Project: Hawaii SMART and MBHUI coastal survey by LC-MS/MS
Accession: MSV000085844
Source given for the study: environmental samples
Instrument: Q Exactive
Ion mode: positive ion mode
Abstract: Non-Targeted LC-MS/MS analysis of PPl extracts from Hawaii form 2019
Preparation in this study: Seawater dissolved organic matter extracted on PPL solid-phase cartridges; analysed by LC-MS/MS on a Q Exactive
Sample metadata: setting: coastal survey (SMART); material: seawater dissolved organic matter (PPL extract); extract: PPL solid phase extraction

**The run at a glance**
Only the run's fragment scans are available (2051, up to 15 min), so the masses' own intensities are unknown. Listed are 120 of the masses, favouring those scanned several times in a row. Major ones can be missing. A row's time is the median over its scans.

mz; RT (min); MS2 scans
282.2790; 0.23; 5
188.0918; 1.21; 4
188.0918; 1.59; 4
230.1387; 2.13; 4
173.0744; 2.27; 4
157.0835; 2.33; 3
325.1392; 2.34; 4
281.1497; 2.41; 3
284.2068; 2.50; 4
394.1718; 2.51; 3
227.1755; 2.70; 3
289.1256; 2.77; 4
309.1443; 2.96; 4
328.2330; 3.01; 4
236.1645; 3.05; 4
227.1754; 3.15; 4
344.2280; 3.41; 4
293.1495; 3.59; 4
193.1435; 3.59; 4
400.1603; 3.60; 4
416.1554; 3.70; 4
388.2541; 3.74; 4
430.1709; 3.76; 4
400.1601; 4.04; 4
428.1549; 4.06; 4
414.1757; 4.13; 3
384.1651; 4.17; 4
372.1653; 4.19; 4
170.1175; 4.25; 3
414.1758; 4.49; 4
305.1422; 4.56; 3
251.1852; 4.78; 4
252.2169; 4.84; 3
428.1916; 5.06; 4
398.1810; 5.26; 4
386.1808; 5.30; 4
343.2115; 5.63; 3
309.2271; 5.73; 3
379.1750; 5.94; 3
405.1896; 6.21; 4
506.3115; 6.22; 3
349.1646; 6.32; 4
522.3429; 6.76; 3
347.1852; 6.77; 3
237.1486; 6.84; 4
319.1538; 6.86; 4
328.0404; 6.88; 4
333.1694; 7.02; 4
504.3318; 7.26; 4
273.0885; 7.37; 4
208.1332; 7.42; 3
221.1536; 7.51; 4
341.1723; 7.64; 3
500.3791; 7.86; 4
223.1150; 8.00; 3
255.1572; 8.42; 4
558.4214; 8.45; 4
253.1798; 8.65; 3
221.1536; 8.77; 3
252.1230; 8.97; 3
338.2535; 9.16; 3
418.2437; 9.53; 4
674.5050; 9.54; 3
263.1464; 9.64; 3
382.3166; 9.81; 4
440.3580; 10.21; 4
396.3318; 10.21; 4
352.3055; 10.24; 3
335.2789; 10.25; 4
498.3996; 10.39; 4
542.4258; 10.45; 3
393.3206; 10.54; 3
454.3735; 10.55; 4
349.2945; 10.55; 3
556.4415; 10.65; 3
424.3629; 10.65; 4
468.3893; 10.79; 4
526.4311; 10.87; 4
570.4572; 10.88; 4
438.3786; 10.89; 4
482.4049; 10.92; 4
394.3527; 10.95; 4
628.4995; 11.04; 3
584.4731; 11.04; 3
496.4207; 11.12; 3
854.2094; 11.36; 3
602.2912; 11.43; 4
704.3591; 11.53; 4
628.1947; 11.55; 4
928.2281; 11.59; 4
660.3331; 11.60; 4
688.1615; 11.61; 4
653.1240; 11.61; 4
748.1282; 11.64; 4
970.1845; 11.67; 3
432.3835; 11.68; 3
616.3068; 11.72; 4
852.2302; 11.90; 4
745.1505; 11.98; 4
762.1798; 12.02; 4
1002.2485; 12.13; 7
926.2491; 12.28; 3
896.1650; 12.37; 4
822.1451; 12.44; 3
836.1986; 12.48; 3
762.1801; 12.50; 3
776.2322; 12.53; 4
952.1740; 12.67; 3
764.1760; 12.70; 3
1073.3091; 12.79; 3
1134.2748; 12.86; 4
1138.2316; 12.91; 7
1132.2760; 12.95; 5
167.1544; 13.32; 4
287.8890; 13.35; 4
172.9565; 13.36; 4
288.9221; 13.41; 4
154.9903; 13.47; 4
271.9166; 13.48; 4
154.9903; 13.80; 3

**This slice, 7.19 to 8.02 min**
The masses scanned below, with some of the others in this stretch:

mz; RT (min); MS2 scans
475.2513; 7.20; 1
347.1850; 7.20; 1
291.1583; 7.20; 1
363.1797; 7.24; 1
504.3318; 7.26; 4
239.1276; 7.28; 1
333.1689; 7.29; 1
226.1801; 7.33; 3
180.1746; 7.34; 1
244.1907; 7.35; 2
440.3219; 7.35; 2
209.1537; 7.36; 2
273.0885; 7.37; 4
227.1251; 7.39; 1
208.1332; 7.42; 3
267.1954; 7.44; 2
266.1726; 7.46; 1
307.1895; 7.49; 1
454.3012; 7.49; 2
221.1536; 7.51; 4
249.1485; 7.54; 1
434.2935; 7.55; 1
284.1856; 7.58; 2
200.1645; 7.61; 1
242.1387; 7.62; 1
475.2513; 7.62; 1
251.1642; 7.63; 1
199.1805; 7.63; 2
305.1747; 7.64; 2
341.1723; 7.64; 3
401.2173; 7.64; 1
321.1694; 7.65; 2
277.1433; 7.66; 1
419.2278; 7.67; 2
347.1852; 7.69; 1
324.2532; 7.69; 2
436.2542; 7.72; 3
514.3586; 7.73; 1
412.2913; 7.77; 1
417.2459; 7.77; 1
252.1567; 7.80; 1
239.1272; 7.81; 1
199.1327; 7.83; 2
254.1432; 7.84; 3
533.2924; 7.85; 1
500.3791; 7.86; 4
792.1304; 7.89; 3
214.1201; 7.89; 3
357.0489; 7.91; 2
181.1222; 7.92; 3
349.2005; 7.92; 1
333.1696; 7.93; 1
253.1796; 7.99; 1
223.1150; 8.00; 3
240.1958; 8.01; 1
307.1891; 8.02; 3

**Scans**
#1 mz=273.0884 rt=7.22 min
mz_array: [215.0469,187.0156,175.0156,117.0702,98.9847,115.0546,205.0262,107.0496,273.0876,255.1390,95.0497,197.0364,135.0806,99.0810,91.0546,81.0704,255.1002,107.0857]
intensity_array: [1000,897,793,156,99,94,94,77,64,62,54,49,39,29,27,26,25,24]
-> Ion formula probably C12H18O5P+.
Peaks:
  95.0497 C6H7O+ (C6H11O4P lost)
  98.9847 H4O4P+ (C12H14O lost)
  107.0496 C7H7O+ (C5H11O4P lost)
  115.0546 C9H7+
  117.0702 C9H9+ (C3H9O5P lost)
  175.0156 C6H8O4P+ (C6H10O lost)
  187.0156 C7H8O4P+ (C5H10O lost)
  197.0364 C9H10O3P+ (C3H8O2 lost)
  205.0262 C7H10O5P+ (C5H8 lost)
  215.0469 C9H12O4P+ (C3H6O lost)
  273.0876 precursor

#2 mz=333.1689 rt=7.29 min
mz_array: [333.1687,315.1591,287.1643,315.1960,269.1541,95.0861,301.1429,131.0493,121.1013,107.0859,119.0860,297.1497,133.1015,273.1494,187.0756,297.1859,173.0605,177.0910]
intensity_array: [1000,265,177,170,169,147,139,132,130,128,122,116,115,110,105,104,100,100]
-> Ion formula probably C19H25O5+.
Peaks:
  95.0861 C7H11+
  107.0859 C8H11+
  119.0860 C9H11+
  121.1013 C9H13+
  131.0493 C9H7O+
  133.1015 C10H13+
  173.0605 C11H9O2+ (C8H16O3 lost)
  177.0910 C11H13O2+ (C8H12O3 lost)
  187.0756 C12H11O2+ (C7H14O3 lost)
  269.1541 C18H21O2+ (CH2O2 + H2O lost)
  273.1494 C17H21O3+ (C2H4O2 lost)
  287.1643 C18H23O3+ (CH2O2 lost)
  297.1497 C19H21O3+ (2 H2O lost)
  315.1591 C19H23O4+ (H2O lost)
  333.1687 precursor

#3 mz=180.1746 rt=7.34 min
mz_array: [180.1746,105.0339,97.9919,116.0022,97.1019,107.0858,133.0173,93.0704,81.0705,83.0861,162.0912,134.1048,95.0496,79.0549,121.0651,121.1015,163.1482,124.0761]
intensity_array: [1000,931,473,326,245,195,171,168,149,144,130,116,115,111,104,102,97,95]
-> Ion formula C12H22N+; adduct and structure open. May be an in-source fragment.

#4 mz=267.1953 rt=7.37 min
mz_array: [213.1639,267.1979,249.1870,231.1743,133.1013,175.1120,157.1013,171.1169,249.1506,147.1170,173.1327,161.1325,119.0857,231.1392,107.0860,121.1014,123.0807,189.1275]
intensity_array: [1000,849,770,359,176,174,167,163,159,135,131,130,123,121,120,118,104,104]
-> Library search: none. No confident formula. Neutral losses: 2 H2O to 231.1743, 3 H2O to 213.1639. Fragments with one fitting formula: 161.1325 C12H17+, 147.1170 C11H15+, 133.1013 C10H13+, 123.0807 C8H11O+, 121.1014 C9H13+, 119.0857 C9H11+, 107.0860 C8H11+.

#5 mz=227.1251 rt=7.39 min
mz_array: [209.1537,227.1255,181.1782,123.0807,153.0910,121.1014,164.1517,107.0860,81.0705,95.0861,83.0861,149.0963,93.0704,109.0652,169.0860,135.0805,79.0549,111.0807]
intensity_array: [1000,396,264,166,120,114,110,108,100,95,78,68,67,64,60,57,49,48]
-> Ion formula probably C10H20NaO4+. This spectrum alone may not be enough to confirm it.

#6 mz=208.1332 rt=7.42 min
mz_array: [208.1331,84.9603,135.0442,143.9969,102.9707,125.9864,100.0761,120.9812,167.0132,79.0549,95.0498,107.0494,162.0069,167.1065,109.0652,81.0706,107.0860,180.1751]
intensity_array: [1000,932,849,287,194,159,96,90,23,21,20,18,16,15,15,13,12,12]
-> Ion formula C12H18NO2+; adduct and structure open.

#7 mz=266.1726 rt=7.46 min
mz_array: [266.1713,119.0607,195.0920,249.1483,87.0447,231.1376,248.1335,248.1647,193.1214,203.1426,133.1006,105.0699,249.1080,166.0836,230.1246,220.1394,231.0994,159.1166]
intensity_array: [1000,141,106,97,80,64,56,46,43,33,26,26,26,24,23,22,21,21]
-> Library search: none. No confident formula. Fragments with one fitting formula: 87.0447 C4H7O2+.

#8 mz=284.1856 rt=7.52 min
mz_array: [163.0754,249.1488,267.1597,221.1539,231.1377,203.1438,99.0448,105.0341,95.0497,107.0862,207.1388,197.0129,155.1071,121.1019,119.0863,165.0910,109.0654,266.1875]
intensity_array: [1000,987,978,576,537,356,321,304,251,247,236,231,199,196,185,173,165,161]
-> Likely formula C15H22O4 ([M+NH4]+, ion C15H26NO4+).
Peaks:
  95.0497 C6H7O+ (C9H19NO3 lost)
  99.0448 C5H7O2+ (C10H19NO2 lost)
  105.0341 C7H5O+
  107.0862 C8H11+ (C7H15NO4 lost)
  109.0654 C7H9O+ (C8H17NO3 lost)
  119.0863 C9H11+ (C6H15NO4 lost)
  121.1019 C9H13+ (C6H13NO4 lost)
  155.1071 C9H15O2+ (C6H11NO2 lost)
  165.0910 C10H13O2+ (C5H13NO2 lost)
  203.1438 C14H19O+
  207.1388 C13H19O2+ (C2H7NO2 lost)
  221.1539 C14H21O2+ (CH5NO2 lost)
  231.1377 C15H19O2+ (2 H2O + NH3 lost)
  249.1488 C15H21O3+ (H2O + NH3 lost)
  267.1597 C15H23O4+ (NH3 lost)

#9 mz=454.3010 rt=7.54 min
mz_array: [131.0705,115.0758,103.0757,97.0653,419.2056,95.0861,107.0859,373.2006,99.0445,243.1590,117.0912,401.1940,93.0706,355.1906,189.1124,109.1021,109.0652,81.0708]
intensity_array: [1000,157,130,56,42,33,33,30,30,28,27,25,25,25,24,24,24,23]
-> Likely formula C21H40O9 ([M+NH4]+, ion C21H44NO9+). A better scan would help confirm this.
Peaks:
  97.0653 C6H9O+
  103.0757 C5H11O2+
  115.0758 C6H11O2+
  131.0705 C6H11O3+

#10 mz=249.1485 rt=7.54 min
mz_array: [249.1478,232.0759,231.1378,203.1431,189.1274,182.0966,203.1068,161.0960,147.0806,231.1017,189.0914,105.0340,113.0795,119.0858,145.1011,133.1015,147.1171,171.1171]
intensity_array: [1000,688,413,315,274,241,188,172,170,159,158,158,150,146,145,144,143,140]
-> Comes out with scan 8, and together they fit one molecule, C15H22O4, as [M+NH4]+ there and [M+H-H2O]+ here. Without that clue: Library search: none. No confident formula. Neutral losses: H2O to 231.1378, CH2O2 to 203.1431, C2H6O to 203.1068, C2H4O2 to 189.1274. Fragments with one fitting formula: 171.1171 C13H15+, 147.1171 C11H15+, 147.0806 C10H11O+, 145.1011 C11H13+, 133.1015 C10H13+, 119.0858 C9H11+.

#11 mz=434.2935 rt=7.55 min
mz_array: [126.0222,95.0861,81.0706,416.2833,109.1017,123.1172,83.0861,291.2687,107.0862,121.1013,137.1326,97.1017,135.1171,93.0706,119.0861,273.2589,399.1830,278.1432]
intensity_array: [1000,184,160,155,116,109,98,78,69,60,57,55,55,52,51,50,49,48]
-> A weak lead: FA 20:1;O amide of taurine, C22H43NO5S, [M+H]+.
Peaks:
  81.0706 C6H9+
  83.0861 C6H11+
  93.0706 C7H9+
  95.0861 C7H11+
  97.1017 C7H13+
  107.0862 C8H11+
  109.1017 C8H13+
  119.0861 C9H11+
  121.1013 C9H13+
  123.1172 C9H15+
  126.0222 C2H8NO3S+
  135.1171 C10H15+
  137.1326 C10H17+
  273.2589 C20H33+
  278.1432 C12H24NO4S+ (C10H20O lost)
  291.2687 C20H35O+
  416.2833 C22H42NO4S+ (H2O lost)

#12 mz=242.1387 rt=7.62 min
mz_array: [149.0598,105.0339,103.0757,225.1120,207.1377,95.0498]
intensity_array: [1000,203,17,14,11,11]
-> Ion formula C12H20NO4+; adduct and structure open. Class: Benzene and substituted derivatives.
Peaks:
  105.0339 C7H5O+
  149.0598 C9H9O2+

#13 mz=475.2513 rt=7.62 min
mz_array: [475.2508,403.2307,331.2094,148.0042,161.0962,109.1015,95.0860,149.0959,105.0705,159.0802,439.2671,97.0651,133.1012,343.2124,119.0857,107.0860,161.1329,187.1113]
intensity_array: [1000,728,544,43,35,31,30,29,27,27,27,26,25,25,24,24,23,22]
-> Likely formula C21H40O10 ([M+Na]+, ion C21H40NaO10+).
Peaks:
  95.0860 C7H11+
  109.1015 C8H13+
  149.0959 C10H13O+
  161.0962 C11H13O+
  331.2094 C15H32NaO6+ (C6H8O4 lost)
  403.2307 C18H36NaO8+ (C3H4O2 lost)
  475.2508 precursor

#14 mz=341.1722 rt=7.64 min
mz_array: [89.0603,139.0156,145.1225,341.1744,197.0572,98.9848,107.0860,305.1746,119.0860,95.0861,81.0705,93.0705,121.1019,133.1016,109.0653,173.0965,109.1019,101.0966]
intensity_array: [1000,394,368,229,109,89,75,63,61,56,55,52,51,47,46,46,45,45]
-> Ion formula probably C14H30O7P+.
Peaks:
  81.0705 C6H9+
  89.0603 C4H9O2+
  93.0705 C7H9+
  95.0861 C7H11+
  98.9848 H4O4P+
  101.0966 C6H13O+
  107.0860 C8H11+
  109.0653 C7H9O+
  109.1019 C8H13+
  119.0860 C9H11+
  121.1019 C9H13+
  133.1016 C10H13+
  139.0156 C3H8O4P+
  145.1225 C8H17O2+ (C6H13O5P lost)
  173.0965 C12H13O+
  197.0572 C6H14O5P+ (C8H16O2 lost)
  341.1744 precursor

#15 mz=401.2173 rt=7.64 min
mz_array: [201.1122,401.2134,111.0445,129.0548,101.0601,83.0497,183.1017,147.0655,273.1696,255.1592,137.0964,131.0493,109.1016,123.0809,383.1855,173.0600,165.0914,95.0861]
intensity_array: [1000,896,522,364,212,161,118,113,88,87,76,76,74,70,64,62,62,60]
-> The ion at 201.1122 would be the monomer if this is a proton-bound dimer. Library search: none. Ranked ion formulas (unconfirmed): C20H33O8+, score 0.88. If right, neutral C20H32O8, [M+H]+. If C20H33O8+: assigned product ions: 273.1696 C14H25O5+, 255.1592 C14H23O4+, 201.1122 C10H17O4+, 183.1017 C10H15O3+, 173.0600 C11H9O2+, 165.0914 C10H13O2+, 147.0655 C6H11O4+, 137.0964 C9H13O+, 131.0493 C9H7O+, 129.0548 C6H9O3+, 123.0809 C8H11O+, 111.0445 C6H7O2+, 109.1016 C8H13+, 101.0601 C5H9O2+, 95.0861 C7H11+, 83.0497 C5H7O+.

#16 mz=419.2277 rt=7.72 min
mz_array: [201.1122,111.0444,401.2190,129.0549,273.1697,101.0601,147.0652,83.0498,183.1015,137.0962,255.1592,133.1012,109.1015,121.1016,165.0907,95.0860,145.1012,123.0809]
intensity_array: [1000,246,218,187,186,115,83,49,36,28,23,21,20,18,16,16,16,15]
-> Likely (AA-BD)2 linear, O=C(O)CCCCC(=O)OCCCCOC(=O)CCCCC(=O)OCCCCO or a close isomer (C20H34O9, [M+H]+).
Peaks:
  83.0498 C5H7O+
  101.0601 C5H9O2+
  111.0444 C6H7O2+
  129.0549 C6H9O3+
  147.0652 C6H11O4+
  201.1122 C10H17O4+
  273.1697 C14H25O5+ (C6H10O4 lost)
  401.2190 C20H33O8+ (H2O lost)
Chance of each structure for C20H34O9 [M+H]+:
  (AA-BD)2 linear, O=C(O)CCCCC(=O)OCCCCOC(=O)CCCCC(=O)OCCCCO 0.18
  something else 0.82

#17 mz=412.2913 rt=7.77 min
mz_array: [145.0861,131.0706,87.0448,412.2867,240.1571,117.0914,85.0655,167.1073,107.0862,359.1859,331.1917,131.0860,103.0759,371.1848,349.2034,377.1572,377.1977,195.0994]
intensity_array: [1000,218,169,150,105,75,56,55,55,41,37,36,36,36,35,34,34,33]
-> Likely formula C19H38O8 ([M+NH4]+, ion C19H42NO8+). A better scan would help confirm this.
Peaks:
  85.0655 C5H9O+
  87.0448 C4H7O2+
  107.0862 C8H11+
  117.0914 C6H13O2+
  131.0706 C6H11O3+
  145.0861 C7H13O3+
  167.1073 C10H15O2+
Chance of each structure for C19H38O8 [M+NH4]+:
  CCCCOCCOCCOCCOCCOCCOCCC(=O)OCC 0.33
  CCC(C)COCCOCCOCCOCCOCCOCCC(=O)OC 0.03
  something else 0.64

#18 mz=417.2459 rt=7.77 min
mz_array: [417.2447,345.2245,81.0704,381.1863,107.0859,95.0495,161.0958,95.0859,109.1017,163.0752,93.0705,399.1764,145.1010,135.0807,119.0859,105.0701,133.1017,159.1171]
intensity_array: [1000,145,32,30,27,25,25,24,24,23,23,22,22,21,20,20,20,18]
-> Elutes with scan 17, and the two masses fit one molecule, C19H38O8, as [M+NH4]+ there and [M+Na]+ here. That would make the ion C19H38NaO8+.
Peaks:
  81.0704 C6H9+
  93.0705 C7H9+
  95.0495 C6H7O+
  95.0859 C7H11+
  105.0701 C8H9+
  107.0859 C8H11+
  109.1017 C8H13+
  119.0859 C9H11+
  133.1017 C10H13+
  135.0807 C9H11O+
  145.1010 C11H13+
  159.1171 C12H15+
  161.0958 C11H13O+
  163.0752 C10H11O2+
  417.2447 precursor

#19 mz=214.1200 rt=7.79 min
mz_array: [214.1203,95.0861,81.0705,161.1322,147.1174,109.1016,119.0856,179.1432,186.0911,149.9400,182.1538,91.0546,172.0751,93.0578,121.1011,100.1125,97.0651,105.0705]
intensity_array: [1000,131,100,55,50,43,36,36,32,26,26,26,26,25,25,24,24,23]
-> Ion formula probably C12H17NNaO+.
Peaks:
  81.0705 C6H9+ (C6H8NNaO lost)
  91.0546 C7H7+ (C5H10NNaO lost)
  93.0578 C6H7N+•
  95.0861 C7H11+ (C5H6NNaO lost)
  97.0651 C6H9O+ (C6H8NNa lost)
  100.1125 C6H14N+ (C6H3NaO lost)
  105.0705 C8H9+ (C4H8NNaO lost)
  109.1016 C8H13+ (C4H4NNaO lost)
  119.0856 C9H11+ (C3H6NNaO lost)
  121.1011 C9H13+ (C3H4NNaO lost)
  147.1174 C11H15+ (CH2NNaO lost)
  161.1322 C12H17+ (NNaO lost)
  214.1203 precursor

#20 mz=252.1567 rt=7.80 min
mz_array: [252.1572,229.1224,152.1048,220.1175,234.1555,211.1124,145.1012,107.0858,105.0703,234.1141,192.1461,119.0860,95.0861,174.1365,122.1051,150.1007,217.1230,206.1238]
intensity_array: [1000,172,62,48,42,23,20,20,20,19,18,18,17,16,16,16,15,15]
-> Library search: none. No confident formula. Fragments with one fitting formula: 95.0861 C7H11+.

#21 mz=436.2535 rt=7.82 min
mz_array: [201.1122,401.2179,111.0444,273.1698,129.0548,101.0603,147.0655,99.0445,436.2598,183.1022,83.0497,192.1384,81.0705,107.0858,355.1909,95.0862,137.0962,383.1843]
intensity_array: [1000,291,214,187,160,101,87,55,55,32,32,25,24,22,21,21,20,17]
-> Appears at about the same time as scan 16, and the two masses fit one molecule, C20H34O9, as [M+H]+ there and [M+NH4]+ here. Likely (AA-BD)2 linear, O=C(O)CCCCC(=O)OCCCCOC(=O)CCCCC(=O)OCCCCO or a close isomer (C20H34O9, [M+NH4]+).
Peaks:
  99.0445 C5H7O2+
  101.0603 C5H9O2+
  111.0444 C6H7O2+
  129.0548 C6H9O3+
  147.0655 C6H11O4+
  201.1122 C10H17O4+
  273.1698 C14H25O5+ (C6H13NO4 lost)
  401.2179 C20H33O8+ (H2O + NH3 lost)
  436.2598 precursor
Chance of each structure for C20H34O9 [M+NH4]+:
  (AA-BD)2 linear, O=C(O)CCCCC(=O)OCCCCOC(=O)CCCCC(=O)OCCCCO 0.11
  O=C(O)CCCCC(=O)OCCCCOCCCCOC(=O)CCCCC(=O)O (in silico) 0.03
  something else 0.86

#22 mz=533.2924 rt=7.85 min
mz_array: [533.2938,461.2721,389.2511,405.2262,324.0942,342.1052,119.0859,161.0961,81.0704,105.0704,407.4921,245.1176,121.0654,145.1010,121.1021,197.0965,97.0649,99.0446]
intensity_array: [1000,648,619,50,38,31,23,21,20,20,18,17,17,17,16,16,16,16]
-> Likely formula C24H46O11 ([M+Na]+, ion C24H46NaO11+).
Peaks:
  389.2511 C18H38NaO7+ (C6H8O4 lost)
  461.2721 C21H42NaO9+ (C3H4O2 lost)
  533.2938 precursor

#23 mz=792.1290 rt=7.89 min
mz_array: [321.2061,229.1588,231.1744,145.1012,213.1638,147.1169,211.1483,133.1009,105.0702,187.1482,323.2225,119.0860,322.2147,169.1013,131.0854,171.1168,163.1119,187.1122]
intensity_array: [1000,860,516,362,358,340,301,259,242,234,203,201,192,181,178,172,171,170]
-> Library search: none. No confident formula. Fragments with one fitting formula: 171.1168 C13H15+, 169.1013 C13H13+, 163.1119 C11H15O+, 147.1169 C11H15+, 145.1012 C11H13+, 119.0860 C9H11+, 105.0702 C8H9+.

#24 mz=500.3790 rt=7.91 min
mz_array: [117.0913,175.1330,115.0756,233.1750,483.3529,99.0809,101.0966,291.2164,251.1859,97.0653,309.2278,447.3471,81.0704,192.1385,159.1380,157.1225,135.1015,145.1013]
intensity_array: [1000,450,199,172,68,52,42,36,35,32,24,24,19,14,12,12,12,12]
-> Likely PPG (8), CC(O)COC(C)COC(C)COC(C)COC(C)COC(C)COC(C)COC(C)CO (C24H50O9, [M+NH4]+). Class: Organooxygen compounds.
Peaks:
  99.0809 C6H11O+
  101.0966 C6H13O+
  115.0756 C6H11O2+
  117.0913 C6H13O2+
  175.1330 C9H19O3+
  233.1750 C12H25O4+
  483.3529 C24H51O9+ (NH3 lost)
Chance of each structure for C24H50O9 [M+NH4]+:
  PPG (8), CC(O)COC(C)COC(C)COC(C)COC(C)COC(C)COC(C)COC(C)CO 0.77
  OCCCOCCCOCCCOCCCOCCCOCCCOCCCOCCCO 0.05
  CC(O)COC(C)COC(C)COC(C)COCC(C)OCC(C)OCC(C)OCC(C)O 0.04
  something else 0.14

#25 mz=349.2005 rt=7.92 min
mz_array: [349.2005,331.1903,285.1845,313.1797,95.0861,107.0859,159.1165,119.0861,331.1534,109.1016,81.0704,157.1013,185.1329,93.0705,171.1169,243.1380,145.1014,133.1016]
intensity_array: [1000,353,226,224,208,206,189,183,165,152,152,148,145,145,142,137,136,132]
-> Likely formula C20H28O5 ([M+H]+, ion C20H29O5+).
Peaks:
  81.0704 C6H9+
  93.0705 C7H9+
  95.0861 C7H11+
  107.0859 C8H11+
  109.1016 C8H13+
  119.0861 C9H11+
  133.1016 C10H13+
  145.1014 C11H13+
  157.1013 C12H13+ (C8H16O5 lost)
  159.1165 C12H15+ (C8H14O5 lost)
  171.1169 C13H15+ (C7H14O5 lost)
  185.1329 C14H17+ (C6H12O5 lost)
  243.1380 C16H19O2+ (C4H10O3 lost)
  313.1797 C20H25O3+ (2 H2O lost)
  349.2005 precursor

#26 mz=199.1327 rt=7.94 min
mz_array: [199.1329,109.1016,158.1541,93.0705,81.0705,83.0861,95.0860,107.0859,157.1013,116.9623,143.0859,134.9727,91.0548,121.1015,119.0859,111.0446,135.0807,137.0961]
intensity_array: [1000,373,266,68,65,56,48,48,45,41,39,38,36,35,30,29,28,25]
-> Likely formula C11H18O3 ([M+H]+, ion C11H19O3+).
Peaks:
  81.0705 C6H9+ (C5H10O3 lost)
  83.0861 C6H11+ (C5H8O3 lost)
  91.0548 C7H7+
  93.0705 C7H9+ (C4H10O3 lost)
  95.0860 C7H11+ (C4H8O3 lost)
  107.0859 C8H11+ (C3H8O3 lost)
  109.1016 C8H13+ (C3H6O3 lost)
  111.0446 C6H7O2+ (C5H12O lost)
  119.0859 C9H11+
  121.1015 C9H13+ (C2H6O3 lost)
  135.0807 C9H11O+
  137.0961 C9H13O+ (C2H6O2 lost)
  199.1329 precursor

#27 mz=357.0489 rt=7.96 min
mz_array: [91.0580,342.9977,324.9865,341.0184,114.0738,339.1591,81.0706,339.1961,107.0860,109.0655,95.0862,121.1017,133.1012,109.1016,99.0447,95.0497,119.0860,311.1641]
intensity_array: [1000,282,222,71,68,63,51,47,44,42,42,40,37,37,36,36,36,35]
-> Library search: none. Ranked ion formulas (unconfirmed): C15H18ClN2O2S2+, score 0.11. Fragments with one fitting formula: 81.0706 C6H9+.

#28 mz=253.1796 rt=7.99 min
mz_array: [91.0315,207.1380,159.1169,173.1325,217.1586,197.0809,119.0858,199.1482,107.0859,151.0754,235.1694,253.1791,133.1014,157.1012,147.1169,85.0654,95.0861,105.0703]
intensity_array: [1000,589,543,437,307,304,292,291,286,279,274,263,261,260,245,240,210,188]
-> Likely formula C15H24O3 ([M+H]+, ion C15H25O3+).
Peaks:
  85.0654 C5H9O+ (C10H16O2 lost)
  95.0861 C7H11+ (C8H14O3 lost)
  105.0703 C8H9+ (C7H16O3 lost)
  107.0859 C8H11+ (C7H14O3 lost)
  119.0858 C9H11+ (C6H14O3 lost)
  133.1014 C10H13+ (C5H12O3 lost)
  147.1169 C11H15+ (C4H10O3 lost)
  151.0754 C9H11O2+ (C6H14O lost)
  157.1012 C12H13+
  159.1169 C12H15+
  173.1325 C13H17+
  199.1482 C15H19+ (3 H2O lost)
  207.1380 C13H19O2+ (C2H6O lost)
  217.1586 C15H21O+ (2 H2O lost)
  235.1694 C15H23O2+ (H2O lost)
  253.1791 precursor

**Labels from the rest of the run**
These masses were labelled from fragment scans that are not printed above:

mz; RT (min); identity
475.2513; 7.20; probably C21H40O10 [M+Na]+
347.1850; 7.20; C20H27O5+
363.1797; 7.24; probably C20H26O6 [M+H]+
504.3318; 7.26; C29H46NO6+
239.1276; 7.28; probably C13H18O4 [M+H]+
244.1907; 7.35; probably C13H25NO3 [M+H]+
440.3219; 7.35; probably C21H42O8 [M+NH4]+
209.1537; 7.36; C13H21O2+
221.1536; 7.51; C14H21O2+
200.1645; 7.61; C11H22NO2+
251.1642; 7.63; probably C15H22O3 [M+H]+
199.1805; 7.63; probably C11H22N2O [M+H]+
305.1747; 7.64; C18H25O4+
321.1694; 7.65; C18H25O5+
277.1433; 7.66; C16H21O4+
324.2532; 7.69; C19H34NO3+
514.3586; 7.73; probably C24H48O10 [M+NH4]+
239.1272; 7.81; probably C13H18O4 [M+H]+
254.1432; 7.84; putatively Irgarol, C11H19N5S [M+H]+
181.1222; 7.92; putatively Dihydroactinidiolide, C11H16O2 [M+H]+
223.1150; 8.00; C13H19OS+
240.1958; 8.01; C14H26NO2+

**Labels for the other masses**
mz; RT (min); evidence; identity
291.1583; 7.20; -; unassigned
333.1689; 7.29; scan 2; tentatively C19H25O5+
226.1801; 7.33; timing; probably [M+H-H2O]+ of the molecule that gives 244.1907 (C13H25NO3)
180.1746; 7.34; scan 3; probably C12H22N+
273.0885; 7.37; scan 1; tentatively C12H18O5P+
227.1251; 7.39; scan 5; tentatively C10H20NaO4+
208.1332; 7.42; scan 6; probably C12H18NO2+
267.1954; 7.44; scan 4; unassigned
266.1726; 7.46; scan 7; unassigned
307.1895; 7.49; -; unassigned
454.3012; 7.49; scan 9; probably C21H40O9 [M+NH4]+
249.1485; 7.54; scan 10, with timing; probably [M+H-H2O]+ of the molecule that gives 284.1856 (C15H22O4)
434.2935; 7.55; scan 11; tentatively FA 20:1;O amide of taurine, C22H43NO5S [M+H]+
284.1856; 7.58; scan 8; probably C15H22O4 [M+NH4]+
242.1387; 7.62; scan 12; C12H20NO4+
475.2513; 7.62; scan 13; probably C21H40O10 [M+Na]+
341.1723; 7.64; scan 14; tentatively C14H30O7P+
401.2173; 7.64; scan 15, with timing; probably [M+H-H2O]+ of the molecule that gives 419.2278 (likely (AA-BD)2 linear or an isomer), usually a lab contaminant
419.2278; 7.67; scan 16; likely (AA-BD)2 linear or an isomer, C20H34O9 [M+H]+, usually a lab contaminant
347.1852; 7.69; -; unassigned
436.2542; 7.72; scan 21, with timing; probably [M+NH4]+ of the molecule that gives 419.2278 (likely (AA-BD)2 linear or an isomer), usually a lab contaminant
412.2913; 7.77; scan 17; probably C19H38O8 [M+NH4]+
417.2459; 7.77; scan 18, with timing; probably [M+Na]+ of the molecule that gives 412.2913 (C19H38O8)
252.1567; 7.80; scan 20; unassigned
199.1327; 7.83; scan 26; probably C11H18O3 [M+H]+
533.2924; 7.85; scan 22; probably C24H46O11 [M+Na]+
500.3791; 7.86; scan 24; likely PPG (8), C24H50O9 [M+NH4]+, usually a lab contaminant
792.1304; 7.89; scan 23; unassigned
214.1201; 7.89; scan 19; tentatively C12H17NNaO+
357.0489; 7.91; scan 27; unassigned
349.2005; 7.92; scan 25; probably C20H28O5 [M+H]+
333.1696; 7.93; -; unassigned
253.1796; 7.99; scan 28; probably C15H24O3 [M+H]+
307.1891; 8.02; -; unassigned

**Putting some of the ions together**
- At 7.35 min, 2 masses probably come from one molecule, C13H25NO3: 244.1907 [M+H]+ and 226.1801 [M+H-H2O]+.
- At 7.58 min, 2 masses probably come from one molecule, C15H22O4: 284.1856 [M+NH4]+ and 249.1485 [M+H-H2O]+.
- At 7.67 min, 3 masses probably come from one molecule, likely (AA-BD)2 linear or an isomer (C20H34O9), usually a lab contaminant: 419.2278 [M+H]+, 436.2542 [M+NH4]+ and 401.2173 [M+H-H2O]+.
- At 7.77 min, 2 masses probably come from one molecule, C19H38O8: 412.2913 [M+NH4]+ and 417.2459 [M+Na]+.